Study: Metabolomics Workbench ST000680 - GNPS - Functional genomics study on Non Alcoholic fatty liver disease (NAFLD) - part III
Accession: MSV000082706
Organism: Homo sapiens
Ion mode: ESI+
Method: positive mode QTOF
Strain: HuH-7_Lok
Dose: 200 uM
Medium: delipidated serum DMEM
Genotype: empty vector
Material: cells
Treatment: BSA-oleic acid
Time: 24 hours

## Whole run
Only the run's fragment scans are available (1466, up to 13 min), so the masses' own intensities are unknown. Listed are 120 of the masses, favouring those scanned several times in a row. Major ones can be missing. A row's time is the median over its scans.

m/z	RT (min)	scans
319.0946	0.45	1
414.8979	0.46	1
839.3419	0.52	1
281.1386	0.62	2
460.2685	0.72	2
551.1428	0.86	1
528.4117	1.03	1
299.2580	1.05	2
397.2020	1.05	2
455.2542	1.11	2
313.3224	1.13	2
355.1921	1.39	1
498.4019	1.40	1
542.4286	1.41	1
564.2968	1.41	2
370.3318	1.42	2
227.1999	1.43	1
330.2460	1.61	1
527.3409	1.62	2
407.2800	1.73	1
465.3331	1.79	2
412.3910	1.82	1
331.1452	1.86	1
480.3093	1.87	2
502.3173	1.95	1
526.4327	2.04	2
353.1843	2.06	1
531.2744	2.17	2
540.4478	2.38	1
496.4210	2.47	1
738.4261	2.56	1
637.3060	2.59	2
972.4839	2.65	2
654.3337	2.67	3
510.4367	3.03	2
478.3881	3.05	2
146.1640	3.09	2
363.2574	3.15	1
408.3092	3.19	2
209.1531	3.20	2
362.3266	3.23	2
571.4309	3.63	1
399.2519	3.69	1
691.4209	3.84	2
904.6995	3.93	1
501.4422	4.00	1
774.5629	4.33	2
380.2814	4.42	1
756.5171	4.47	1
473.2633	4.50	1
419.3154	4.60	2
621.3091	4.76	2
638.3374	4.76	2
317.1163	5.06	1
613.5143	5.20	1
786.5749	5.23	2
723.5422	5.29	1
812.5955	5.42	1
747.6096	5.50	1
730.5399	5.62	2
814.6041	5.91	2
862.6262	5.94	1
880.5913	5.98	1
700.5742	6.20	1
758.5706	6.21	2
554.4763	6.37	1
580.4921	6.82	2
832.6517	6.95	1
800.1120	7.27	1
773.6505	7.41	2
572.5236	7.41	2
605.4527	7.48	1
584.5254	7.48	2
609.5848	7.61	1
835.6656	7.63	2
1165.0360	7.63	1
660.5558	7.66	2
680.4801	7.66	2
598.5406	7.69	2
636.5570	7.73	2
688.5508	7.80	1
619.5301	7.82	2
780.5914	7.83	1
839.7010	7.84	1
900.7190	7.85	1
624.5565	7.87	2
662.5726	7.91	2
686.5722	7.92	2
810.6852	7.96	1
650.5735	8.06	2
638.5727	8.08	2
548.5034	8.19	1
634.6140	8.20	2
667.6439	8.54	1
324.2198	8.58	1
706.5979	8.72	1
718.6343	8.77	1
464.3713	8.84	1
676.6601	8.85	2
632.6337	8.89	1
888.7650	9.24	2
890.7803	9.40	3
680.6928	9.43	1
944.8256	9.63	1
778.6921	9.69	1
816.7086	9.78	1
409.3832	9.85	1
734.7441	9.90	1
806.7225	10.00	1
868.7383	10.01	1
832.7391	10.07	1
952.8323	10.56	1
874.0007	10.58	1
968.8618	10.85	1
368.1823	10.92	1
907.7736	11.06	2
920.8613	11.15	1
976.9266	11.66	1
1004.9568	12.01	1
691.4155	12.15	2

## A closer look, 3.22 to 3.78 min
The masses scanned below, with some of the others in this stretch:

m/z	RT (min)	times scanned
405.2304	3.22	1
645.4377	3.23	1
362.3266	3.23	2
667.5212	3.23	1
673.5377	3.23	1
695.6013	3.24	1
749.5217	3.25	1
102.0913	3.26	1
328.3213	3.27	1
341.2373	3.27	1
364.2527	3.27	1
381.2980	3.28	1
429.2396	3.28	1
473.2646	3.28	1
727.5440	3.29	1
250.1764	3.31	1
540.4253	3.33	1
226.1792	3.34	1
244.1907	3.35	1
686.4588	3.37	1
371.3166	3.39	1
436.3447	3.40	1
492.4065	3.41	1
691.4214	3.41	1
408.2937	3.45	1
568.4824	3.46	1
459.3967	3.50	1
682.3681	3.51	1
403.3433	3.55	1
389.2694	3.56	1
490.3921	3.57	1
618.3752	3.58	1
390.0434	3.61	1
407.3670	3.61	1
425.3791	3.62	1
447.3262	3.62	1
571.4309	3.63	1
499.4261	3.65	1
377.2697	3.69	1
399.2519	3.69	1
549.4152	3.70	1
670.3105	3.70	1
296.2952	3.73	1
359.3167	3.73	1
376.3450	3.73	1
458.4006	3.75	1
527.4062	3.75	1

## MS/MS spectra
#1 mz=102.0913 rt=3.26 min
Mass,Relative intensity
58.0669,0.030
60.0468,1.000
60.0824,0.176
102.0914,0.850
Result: Ion formula probably C5H12NO+.

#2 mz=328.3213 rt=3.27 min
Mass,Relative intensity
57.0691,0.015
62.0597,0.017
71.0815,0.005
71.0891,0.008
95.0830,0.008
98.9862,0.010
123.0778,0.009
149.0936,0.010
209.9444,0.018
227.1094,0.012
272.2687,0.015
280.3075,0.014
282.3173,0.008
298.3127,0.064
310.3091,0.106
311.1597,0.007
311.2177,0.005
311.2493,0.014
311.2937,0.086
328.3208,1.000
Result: Mass differences fit NH3 to 311.2937. Tentatively NAE 18:0, CCCCCCCCCCCCCCCCCC(=O)NCCO or a related isomer (C20H41NO2, [M+H]+).

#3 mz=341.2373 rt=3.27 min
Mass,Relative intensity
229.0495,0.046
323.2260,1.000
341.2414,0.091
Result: Probably not a sample metabolite as such: calcium adduct ion, CaC18H37O3+.

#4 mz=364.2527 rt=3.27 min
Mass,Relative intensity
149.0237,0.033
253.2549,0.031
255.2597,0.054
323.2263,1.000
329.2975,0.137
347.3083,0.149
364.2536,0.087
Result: Ranked ion formulas (unconfirmed): C18H38NO4S+ 0.25.

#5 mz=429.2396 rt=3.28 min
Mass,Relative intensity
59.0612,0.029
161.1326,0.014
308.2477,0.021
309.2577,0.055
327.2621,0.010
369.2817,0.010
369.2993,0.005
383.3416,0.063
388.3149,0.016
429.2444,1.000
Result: By mass alone: 161.1326 C12H17+, 59.0612 C2H7N2+.

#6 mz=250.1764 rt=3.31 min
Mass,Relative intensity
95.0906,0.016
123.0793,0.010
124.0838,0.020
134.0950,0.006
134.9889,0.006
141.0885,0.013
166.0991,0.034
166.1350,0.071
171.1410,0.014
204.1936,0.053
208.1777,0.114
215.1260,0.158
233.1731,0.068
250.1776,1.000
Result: Ion formula probably C13H25NNaO2+. This ion alone may not settle the call.

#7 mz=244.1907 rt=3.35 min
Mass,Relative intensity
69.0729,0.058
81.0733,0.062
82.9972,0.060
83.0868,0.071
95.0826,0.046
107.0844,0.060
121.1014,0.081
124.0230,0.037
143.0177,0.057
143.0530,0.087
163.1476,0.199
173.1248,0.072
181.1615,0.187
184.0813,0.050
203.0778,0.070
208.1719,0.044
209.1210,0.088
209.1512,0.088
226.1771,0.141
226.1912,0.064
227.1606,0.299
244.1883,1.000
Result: No confident match or formula.

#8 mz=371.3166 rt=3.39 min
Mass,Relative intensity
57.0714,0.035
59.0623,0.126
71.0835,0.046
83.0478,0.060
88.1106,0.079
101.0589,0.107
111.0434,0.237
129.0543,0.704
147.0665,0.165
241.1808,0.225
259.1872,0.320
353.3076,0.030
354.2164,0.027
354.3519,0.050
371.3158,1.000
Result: Tentatively Di(2-ethylhexyl) adipate, CCCCC(CC)COC(=O)CCCCC(=O)OCC(CC)CCCC (C22H42O4, [M+H]+). A better scan would help confirm this.
Structure candidates for C22H42O4 [M+H]+, most likely first: Di(2-ethylhexyl) adipate, CCCCC(CC)COC(=O)CCCCC(=O)OCC(CC)CCCC (0.62) | bis(2,2,4-trimethylpentyl) hexanedioate, CC(C)CC(C)(C)COC(=O)CCCCC(=O)OCC(C)(C)CC(C)C (0.04) | Dioctyl adipate, CCCCCCCCOC(=O)CCCCC(=O)OCCCCCCCC (0.03) | none of these (0.31)

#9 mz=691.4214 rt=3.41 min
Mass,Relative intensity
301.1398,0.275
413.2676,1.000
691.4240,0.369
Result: Ion formula probably C40H60NaO8+.

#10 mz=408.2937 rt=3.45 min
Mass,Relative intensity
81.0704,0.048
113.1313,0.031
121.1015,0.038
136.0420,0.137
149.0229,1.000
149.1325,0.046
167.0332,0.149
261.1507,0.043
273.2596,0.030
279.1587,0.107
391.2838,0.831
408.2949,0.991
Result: Ion formula probably C24H42NO2S+. Much of the strong signal is not assigned to this ion.

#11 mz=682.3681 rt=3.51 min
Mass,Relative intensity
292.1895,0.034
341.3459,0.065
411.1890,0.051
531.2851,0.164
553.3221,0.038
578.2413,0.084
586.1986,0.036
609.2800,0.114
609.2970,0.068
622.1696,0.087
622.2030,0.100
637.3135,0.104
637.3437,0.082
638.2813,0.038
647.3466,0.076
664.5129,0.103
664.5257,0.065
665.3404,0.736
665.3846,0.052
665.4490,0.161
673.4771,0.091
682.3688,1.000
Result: Mass differences fit NH3 to 665.3404. Ranked ion formulas (unconfirmed): C38H50F2N3O6+ 0.09.

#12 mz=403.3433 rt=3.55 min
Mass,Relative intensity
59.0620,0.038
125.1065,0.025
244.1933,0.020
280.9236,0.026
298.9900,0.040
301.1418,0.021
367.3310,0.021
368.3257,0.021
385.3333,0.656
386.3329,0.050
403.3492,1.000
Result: Mass differences fit H2O to 385.3333. Ranked ion formulas (unconfirmed): C23H47O5+ 0.66; C24H43N4O+ 0.32. If right, neutral C23H46O5, [M+H]+.

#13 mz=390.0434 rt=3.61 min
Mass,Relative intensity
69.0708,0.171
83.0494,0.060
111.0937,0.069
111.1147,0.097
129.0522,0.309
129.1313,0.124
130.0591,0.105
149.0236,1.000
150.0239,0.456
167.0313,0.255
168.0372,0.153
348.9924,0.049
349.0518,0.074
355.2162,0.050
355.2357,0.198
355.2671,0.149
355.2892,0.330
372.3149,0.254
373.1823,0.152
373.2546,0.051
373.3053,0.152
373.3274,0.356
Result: By mass alone: 83.0494 C5H7O+, 69.0708 C5H9+.

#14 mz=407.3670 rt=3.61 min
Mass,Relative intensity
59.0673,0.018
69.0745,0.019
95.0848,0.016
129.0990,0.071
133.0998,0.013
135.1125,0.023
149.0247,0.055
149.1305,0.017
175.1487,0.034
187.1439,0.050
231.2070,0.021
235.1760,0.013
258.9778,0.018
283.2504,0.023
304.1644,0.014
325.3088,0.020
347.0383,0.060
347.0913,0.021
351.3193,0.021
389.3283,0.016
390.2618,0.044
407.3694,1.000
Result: Ion formula probably C30H47+. This ion alone may not settle the call.

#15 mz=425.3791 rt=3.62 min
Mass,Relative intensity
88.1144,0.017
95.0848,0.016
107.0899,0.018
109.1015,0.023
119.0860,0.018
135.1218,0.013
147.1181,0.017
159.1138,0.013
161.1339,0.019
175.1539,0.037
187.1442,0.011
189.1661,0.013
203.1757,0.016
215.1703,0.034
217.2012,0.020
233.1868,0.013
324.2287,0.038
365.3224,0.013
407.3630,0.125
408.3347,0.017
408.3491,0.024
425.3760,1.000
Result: Ion formula C30H49O+; adduct and structure open.

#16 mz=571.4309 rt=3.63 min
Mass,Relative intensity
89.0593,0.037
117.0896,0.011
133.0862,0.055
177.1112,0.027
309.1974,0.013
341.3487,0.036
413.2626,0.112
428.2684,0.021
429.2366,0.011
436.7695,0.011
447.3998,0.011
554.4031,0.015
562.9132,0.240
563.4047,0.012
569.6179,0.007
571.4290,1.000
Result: By mass alone: 133.0862 C6H13O3+, 89.0593 C4H9O2+. Possible markers: 133.0862 (polyethylene glycol unit), 89.0593 (polyethylene glycol unit).

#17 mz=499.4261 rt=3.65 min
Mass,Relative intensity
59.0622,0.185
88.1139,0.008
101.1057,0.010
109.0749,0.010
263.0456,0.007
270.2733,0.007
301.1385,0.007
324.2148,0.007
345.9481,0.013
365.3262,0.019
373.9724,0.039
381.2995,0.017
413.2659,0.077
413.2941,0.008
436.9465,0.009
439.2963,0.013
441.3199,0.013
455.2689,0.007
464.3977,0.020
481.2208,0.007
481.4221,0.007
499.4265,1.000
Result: Ion formula probably C32H55N2O2+. This ion alone may not settle the call.

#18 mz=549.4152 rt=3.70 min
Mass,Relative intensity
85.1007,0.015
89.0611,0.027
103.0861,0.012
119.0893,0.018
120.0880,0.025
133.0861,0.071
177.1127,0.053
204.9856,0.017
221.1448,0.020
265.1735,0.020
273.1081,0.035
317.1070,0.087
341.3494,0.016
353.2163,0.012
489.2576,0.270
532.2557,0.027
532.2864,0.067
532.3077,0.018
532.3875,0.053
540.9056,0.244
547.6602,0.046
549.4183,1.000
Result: Mass differences fit NH3 to 532.3875. By mass alone: 133.0861 C6H13O3+, 85.1007 C6H13+. Possible markers: 133.0861 (polyethylene glycol unit).

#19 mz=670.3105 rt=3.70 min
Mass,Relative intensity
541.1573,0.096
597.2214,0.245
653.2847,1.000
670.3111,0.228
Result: Mass differences fit NH3 to 653.2847. Ranked ion formulas (unconfirmed): C36H45N3NaO8+ 0.15; C36H43F3N3O6+ 0.11.

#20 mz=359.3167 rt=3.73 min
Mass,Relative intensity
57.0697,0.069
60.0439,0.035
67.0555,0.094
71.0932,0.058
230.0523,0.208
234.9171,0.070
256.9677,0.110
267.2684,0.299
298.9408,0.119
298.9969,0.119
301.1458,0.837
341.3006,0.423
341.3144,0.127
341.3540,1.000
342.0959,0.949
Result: Ion formula probably C21H43O4+.

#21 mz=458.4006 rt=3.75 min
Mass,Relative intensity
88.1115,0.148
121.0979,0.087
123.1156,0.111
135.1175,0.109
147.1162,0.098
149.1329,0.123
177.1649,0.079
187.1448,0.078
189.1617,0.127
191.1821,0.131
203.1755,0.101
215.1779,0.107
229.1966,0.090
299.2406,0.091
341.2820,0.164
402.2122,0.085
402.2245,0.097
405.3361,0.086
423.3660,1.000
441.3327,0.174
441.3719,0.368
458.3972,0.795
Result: Ion formula probably C30H52NO2+. A better scan would help confirm this.

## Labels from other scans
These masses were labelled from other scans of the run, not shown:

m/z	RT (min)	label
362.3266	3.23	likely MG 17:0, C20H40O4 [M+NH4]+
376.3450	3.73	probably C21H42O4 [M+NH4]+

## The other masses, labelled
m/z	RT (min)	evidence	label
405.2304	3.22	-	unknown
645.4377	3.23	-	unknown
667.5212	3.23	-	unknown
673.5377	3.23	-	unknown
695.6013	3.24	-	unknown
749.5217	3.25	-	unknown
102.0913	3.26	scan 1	tentatively C5H12NO+
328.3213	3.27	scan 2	tentatively NAE 18:0 or an isomer, C20H41NO2 [M+H]+
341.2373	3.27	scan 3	probably a calcium adduct ion
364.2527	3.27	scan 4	unknown
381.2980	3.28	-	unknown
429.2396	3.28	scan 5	unknown
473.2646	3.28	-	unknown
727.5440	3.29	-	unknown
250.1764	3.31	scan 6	tentatively C13H25NNaO2+
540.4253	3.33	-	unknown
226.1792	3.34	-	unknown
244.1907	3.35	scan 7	unknown
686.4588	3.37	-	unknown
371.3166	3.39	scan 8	tentatively Di(2-ethylhexyl) adipate, C22H42O4 [M+H]+, usually a lab contaminant
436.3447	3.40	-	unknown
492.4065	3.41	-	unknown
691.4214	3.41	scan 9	tentatively C40H60NaO8+
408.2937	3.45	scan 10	tentatively C24H42NO2S+ (the spectrum may be mixed)
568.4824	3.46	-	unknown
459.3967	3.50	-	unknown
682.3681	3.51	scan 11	unknown
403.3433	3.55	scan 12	unknown
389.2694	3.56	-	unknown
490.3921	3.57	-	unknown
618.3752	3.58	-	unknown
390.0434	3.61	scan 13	unknown
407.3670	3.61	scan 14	tentatively C30H47+
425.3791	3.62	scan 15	probably C30H49O+
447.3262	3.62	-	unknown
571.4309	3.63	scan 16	unknown
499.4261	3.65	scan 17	tentatively C32H55N2O2+
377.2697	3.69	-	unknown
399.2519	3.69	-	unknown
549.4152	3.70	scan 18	unknown
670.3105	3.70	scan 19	unknown
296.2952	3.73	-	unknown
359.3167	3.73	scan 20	tentatively C21H43O4+
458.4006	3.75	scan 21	tentatively C30H52NO2+
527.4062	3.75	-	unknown